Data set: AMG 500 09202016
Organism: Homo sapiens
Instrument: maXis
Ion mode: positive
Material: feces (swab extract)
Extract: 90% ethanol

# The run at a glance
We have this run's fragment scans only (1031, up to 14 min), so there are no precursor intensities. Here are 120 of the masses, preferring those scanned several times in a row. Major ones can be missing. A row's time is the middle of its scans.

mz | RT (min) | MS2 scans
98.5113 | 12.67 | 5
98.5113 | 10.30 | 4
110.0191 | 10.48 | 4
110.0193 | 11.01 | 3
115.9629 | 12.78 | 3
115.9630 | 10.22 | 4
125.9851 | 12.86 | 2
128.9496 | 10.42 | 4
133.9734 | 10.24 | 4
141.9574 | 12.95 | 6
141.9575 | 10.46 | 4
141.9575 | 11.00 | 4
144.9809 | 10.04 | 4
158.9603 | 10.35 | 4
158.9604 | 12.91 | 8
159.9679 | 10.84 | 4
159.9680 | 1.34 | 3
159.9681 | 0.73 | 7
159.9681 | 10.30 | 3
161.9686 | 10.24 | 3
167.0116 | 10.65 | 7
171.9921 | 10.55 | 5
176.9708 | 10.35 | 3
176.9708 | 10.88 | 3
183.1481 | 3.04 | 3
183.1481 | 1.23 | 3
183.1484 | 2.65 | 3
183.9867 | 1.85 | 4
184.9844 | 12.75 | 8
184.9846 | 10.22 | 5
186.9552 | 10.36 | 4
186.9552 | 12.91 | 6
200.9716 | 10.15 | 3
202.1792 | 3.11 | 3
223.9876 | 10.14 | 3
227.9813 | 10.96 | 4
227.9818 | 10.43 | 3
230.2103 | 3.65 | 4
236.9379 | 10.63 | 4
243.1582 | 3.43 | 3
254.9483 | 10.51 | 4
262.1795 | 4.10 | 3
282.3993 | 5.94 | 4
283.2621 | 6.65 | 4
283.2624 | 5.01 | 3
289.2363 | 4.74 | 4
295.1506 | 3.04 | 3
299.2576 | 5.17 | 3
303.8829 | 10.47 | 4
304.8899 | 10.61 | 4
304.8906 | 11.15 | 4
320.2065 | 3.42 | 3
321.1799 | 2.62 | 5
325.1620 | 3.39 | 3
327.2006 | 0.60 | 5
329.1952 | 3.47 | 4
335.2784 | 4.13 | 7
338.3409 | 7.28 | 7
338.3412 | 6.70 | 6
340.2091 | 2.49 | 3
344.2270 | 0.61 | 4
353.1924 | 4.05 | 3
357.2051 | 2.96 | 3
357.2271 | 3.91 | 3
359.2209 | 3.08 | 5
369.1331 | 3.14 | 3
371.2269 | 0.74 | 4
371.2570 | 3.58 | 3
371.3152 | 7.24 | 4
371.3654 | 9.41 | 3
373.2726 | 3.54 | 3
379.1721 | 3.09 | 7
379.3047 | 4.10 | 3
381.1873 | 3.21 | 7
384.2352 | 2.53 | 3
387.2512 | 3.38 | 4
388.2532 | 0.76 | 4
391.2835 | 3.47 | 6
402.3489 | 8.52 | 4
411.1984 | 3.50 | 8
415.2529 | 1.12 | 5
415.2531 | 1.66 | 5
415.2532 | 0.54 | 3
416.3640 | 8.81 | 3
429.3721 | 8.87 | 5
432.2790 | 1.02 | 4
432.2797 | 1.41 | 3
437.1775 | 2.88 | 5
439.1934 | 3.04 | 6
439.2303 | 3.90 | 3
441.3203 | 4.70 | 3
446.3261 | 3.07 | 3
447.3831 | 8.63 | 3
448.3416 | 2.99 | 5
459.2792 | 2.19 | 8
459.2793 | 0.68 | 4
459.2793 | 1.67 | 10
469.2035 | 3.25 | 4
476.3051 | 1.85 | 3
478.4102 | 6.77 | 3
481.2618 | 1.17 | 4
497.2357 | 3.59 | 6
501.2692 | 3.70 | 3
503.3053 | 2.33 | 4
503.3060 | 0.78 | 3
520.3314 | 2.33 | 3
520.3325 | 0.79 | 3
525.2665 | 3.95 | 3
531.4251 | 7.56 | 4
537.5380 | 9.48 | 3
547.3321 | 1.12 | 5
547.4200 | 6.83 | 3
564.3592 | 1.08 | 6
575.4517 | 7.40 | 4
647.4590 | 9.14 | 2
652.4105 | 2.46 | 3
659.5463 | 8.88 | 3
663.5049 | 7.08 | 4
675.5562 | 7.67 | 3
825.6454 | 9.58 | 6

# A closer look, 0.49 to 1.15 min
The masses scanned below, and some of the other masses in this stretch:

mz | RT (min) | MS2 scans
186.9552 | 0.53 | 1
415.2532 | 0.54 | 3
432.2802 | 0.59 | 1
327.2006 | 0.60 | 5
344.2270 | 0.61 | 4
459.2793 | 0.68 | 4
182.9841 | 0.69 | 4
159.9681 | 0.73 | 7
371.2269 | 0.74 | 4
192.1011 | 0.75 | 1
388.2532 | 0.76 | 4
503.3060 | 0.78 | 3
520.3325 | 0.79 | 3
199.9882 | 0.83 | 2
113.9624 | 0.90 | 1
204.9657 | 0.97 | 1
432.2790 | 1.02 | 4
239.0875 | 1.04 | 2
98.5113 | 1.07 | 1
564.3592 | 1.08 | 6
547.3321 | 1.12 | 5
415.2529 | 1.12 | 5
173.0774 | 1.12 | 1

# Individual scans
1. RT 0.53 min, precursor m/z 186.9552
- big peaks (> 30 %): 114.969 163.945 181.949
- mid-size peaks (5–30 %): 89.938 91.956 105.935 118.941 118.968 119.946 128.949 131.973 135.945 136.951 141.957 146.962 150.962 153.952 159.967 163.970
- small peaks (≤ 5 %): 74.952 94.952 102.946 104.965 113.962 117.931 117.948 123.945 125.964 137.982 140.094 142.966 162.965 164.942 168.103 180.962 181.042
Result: Likely inorganic or metal-containing ion.

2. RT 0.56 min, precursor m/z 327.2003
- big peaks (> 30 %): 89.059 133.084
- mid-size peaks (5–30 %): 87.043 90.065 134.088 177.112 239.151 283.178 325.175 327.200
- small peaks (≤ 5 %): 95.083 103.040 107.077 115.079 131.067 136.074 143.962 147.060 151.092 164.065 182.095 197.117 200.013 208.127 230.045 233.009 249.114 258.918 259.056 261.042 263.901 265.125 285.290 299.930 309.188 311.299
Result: [M+H]+ of C14H30O8; best candidate, uncertain: heptaethylene glycol, OCCOCCOCCOCCOCCOCCOCCO. Likely class: Organooxygen compounds. This scan alone may not settle the call.
Candidates for C14H30O8 [M+H]+, with the chance of each:
0.62 heptaethylene glycol, OCCOCCOCCOCCOCCOCCOCCO
0.38 not listed
Peak assignments:
87.043 C4H7O2+
89.059 C4H9O2+
133.084 C6H13O3+
327.200 C14H31O8+ (precursor)

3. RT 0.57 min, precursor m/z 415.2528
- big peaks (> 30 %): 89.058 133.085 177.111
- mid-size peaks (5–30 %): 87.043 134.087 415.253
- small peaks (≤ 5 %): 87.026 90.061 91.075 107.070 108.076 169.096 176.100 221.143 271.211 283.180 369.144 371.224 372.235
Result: Tentative: Nonaethylene glycol (C18H38O10, [M+H]+), OCCOCCOCCOCCOCCOCCOCCOCCOCCO, or a close isomer. (Organic oxygen compounds > Organooxygen compounds).
Peak assignments:
87.043 C4H7O2+
89.058 C4H9O2+
91.075 C4H11O2+
107.070 C4H11O3+
133.085 C6H13O3+
177.111 C8H17O4+
371.224 C16H35O9+ (loss of C2H4O)
415.253 C18H39O10+ (precursor)

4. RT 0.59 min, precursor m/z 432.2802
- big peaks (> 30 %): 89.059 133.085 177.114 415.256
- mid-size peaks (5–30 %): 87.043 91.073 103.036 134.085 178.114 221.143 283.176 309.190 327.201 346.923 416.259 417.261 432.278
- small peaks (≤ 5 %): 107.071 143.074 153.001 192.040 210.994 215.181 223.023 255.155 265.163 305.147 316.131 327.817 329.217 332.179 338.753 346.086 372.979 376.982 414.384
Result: Comes out with scan 3, and together they fit one molecule, C18H38O10, as [M+H]+ there and [M+NH4]+ here. That would make the ion C18H42NO10+.
Peak assignments:
87.043 C4H7O2+
89.059 C4H9O2+
133.085 C6H13O3+
177.114 C11H15NO+•
432.278 C18H42NO10+ (precursor)

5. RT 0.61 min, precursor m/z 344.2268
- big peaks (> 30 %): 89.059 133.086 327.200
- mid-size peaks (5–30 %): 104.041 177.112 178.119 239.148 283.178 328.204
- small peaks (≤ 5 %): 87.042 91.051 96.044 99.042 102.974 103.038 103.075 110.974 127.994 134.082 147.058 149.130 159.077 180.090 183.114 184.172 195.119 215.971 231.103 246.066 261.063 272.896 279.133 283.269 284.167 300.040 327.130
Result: Elutes with scan 2, and together they fit one molecule, C14H30O8, as [M+H]+ there and [M+NH4]+ here. [M+NH4]+ of C14H30O8; best candidate, uncertain: heptaethylene glycol, OCCOCCOCCOCCOCCOCCOCCO. This scan alone may not settle the call.
Candidates for C14H30O8 [M+NH4]+, with the chance of each:
0.54 heptaethylene glycol, OCCOCCOCCOCCOCCOCCOCCO
0.46 not listed
Peak assignments:
89.059 C4H9O2+
103.038 C4H7O3+
177.112 C8H17O4+
284.167 C11H26NO7+ (loss of C3H8O)
327.200 C14H31O8+ (loss of NH3)

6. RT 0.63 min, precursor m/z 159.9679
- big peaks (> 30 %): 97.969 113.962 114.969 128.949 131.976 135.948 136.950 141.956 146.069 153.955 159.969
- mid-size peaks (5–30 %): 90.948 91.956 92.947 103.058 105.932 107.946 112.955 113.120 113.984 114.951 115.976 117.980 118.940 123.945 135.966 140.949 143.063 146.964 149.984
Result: Likely inorganic or metal-containing ion.

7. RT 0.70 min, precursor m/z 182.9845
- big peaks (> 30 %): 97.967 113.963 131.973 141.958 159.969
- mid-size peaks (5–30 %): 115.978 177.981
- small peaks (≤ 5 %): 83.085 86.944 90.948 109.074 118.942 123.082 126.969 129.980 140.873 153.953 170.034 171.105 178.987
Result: Likely inorganic or metal-containing ion.

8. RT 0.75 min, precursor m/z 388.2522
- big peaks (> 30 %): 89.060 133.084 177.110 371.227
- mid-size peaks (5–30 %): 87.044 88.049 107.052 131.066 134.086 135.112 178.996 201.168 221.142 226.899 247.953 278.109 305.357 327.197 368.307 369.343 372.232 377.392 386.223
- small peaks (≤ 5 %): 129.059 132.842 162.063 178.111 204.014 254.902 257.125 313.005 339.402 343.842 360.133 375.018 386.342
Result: Tentative composition C16H38NO9+. This scan alone may not settle the call.

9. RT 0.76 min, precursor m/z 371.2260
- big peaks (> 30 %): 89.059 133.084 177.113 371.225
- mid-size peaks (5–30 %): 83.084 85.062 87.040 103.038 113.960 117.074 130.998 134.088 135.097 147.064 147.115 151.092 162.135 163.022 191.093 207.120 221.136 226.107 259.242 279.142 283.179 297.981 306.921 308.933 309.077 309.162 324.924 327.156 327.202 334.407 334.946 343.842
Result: Tentative composition C16H35O9+.
Peak assignments:
83.084 C6H11+
89.059 C4H9O2+
103.038 C4H7O3+
133.084 C6H13O3+
147.064 C6H11O4+
147.115 C11H15+
163.022 C5H7O6+
207.120 C9H19O5+
221.136 C10H21O5+
371.225 C16H35O9+ (precursor)

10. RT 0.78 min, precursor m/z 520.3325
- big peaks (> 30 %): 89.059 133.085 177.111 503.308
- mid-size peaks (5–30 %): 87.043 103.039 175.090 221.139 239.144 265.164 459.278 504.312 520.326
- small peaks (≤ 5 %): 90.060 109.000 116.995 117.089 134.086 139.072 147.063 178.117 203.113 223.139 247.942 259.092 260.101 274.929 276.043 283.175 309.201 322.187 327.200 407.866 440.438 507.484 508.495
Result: [M+NH4]+ of C22H46O12; best candidate, uncertain: undecaethylene glycol, OCCOCCOCCOCCOCCOCCOCCOCCOCCOCCOCCO. Likely class: Organooxygen compounds.
Candidates for C22H46O12 [M+NH4]+, with the chance of each:
0.66 undecaethylene glycol, OCCOCCOCCOCCOCCOCCOCCOCCOCCOCCOCCO
0.34 not listed
Peak assignments:
87.043 C4H7O2+
89.059 C4H9O2+
133.085 C6H13O3+
177.111 C8H17O4+
221.139 C13H19NO2+•
327.200 C14H31O8+
459.278 C20H43O11+ (loss of C2H7NO)
520.326 C22H50NO12+ (precursor)

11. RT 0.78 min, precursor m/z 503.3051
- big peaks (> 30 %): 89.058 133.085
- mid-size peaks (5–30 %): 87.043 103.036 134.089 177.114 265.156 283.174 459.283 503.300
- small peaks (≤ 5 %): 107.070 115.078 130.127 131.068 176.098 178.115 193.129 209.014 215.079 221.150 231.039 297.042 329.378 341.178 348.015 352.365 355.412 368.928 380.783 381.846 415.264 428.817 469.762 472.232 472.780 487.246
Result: Elutes with scan 10, and together they fit one molecule, C22H46O12, as [M+NH4]+ there and [M+H]+ here. [M+H]+ of C22H46O12, probably undecaethylene glycol, OCCOCCOCCOCCOCCOCCOCCOCCOCCOCCOCCO. Likely class: Organooxygen compounds. This scan alone may not settle the call.
Candidates for C22H46O12 [M+H]+, with the chance of each:
0.78 undecaethylene glycol, OCCOCCOCCOCCOCCOCCOCCOCCOCCOCCOCCO
0.22 not listed
Peak assignments:
87.043 C4H7O2+
133.085 C6H13O3+
265.156 C19H21O+
503.300 C22H47O12+ (precursor)

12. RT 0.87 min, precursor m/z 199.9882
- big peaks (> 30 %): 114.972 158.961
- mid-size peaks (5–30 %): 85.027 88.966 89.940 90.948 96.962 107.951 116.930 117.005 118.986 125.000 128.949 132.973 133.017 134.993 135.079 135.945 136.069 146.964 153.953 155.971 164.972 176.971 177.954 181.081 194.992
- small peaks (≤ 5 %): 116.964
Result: Likely inorganic or metal-containing ion.

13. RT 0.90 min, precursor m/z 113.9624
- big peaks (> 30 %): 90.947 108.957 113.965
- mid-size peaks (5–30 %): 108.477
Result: Probably not a sample metabolite as such: iron adduct ion, FeC2H4NO+.

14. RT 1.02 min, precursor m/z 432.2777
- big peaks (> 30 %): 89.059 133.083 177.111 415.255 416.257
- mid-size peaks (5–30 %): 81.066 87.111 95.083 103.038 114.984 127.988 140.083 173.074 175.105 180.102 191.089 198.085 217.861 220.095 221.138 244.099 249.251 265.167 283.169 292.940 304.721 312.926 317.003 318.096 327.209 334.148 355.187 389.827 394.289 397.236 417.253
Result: Tentative composition C18H42NO10+. This spectrum alone may not be enough to confirm it.

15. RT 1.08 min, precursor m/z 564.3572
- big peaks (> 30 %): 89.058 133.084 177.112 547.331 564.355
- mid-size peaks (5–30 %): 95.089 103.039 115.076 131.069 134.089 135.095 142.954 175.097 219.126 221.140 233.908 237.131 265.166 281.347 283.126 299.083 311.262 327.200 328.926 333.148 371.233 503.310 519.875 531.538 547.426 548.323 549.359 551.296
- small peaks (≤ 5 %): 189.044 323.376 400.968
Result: [M+NH4]+ of C24H50O13, probably dodecaethylene glycol, OCCOCCOCCOCCOCCOCCOCCOCCOCCOCCOCCOCCO. This scan alone may not settle the call.
Candidates for C24H50O13 [M+NH4]+, with the chance of each:
0.71 dodecaethylene glycol, OCCOCCOCCOCCOCCOCCOCCOCCOCCOCCOCCOCCO
0.04 CCOCCOCCOCCOCCOCCOCCOCCOCC(O)OCCOCCOCCO
0.25 not listed
Peak assignments:
89.058 C4H9O2+
103.039 C4H7O3+
131.069 C6H11O3+
133.084 C6H13O3+
177.112 C8H17O4+
221.140 C13H19NO2+•
237.131 C10H21O6+
327.200 C14H31O8+
548.323 C23H50NO13+ (loss of CH4)
564.355 C24H54NO13+ (precursor)

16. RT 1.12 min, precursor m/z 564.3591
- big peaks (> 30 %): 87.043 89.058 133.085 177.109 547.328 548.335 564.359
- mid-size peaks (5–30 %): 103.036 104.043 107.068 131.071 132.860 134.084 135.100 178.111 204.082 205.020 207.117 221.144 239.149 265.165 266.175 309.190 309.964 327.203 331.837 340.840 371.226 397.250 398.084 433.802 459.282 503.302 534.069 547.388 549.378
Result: Precursor loses NH3 to 547.328. Fragments with one fitting formula: 135.100 C6H15O3+, 133.085 C6H13O3+, 89.058 C4H9O2+, 87.043 C4H7O2+. Often a marker: 133.085 (polyethylene glycol unit), 89.058 (polyethylene glycol unit); isomers are possible. Formula: undetermined. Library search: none.

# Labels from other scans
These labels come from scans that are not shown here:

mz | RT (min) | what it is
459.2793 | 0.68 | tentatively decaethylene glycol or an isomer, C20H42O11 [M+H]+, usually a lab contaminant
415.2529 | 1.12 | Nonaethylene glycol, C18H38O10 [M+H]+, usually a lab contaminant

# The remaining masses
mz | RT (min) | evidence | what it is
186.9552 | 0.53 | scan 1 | probably an inorganic or metal-containing ion
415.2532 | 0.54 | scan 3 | tentatively Nonaethylene glycol or an isomer, C18H38O10 [M+H]+, usually a lab contaminant
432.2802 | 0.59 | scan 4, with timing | probably [M+NH4]+ of the molecule that gives 415.2532 (tentatively Nonaethylene glycol or an isomer), usually a lab contaminant
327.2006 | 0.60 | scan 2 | tentatively heptaethylene glycol, C14H30O8 [M+H]+, usually a lab contaminant
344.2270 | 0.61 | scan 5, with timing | probably [M+NH4]+ of the molecule that gives 327.2006 (tentatively heptaethylene glycol), usually a lab contaminant
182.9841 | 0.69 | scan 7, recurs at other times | probably an inorganic or metal-containing ion (perhaps background, or a peak's tail)
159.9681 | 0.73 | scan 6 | probably an inorganic or metal-containing ion
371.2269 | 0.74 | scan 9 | tentatively C16H35O9+, in a PEG-type series, so probably a contaminant
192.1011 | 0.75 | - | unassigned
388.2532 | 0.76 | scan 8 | tentatively C16H38NO9+
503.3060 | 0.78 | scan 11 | likely undecaethylene glycol, C22H46O12 [M+H]+, usually a lab contaminant
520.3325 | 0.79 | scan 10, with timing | probably [M+NH4]+ of the molecule that gives 503.3060 (likely undecaethylene glycol), usually a lab contaminant
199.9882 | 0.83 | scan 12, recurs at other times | probably an inorganic or metal-containing ion (perhaps background, or a peak's tail)
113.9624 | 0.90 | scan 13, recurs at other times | probably an iron adduct ion (perhaps background, or a peak's tail)
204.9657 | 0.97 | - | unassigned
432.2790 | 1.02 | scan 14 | tentatively C18H42NO10+
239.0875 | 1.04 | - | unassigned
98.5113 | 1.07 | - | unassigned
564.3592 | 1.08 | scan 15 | likely dodecaethylene glycol, C24H50O13 [M+NH4]+, usually a lab contaminant
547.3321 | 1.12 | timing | probably [M+H]+ of the molecule that gives 564.3592 (likely dodecaethylene glycol), usually a lab contaminant
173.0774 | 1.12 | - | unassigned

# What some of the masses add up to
- At 0.54 min, 2 masses probably come from one molecule, tentatively Nonaethylene glycol or an isomer (C18H38O10), usually a lab contaminant: 415.2532 [M+H]+ and 432.2802 [M+NH4]+.
- At 0.60 min, 2 masses probably come from one molecule, tentatively heptaethylene glycol (C14H30O8), usually a lab contaminant: 327.2006 [M+H]+ and 344.2270 [M+NH4]+.
- At 0.78 min, 2 masses probably come from one molecule, likely undecaethylene glycol (C22H46O12), usually a lab contaminant: 503.3060 [M+H]+ and 520.3325 [M+NH4]+.
- At 1.08 min, 2 masses probably come from one molecule, likely dodecaethylene glycol (C24H50O13), usually a lab contaminant: 564.3592 [M+NH4]+ and 547.3321 [M+H]+.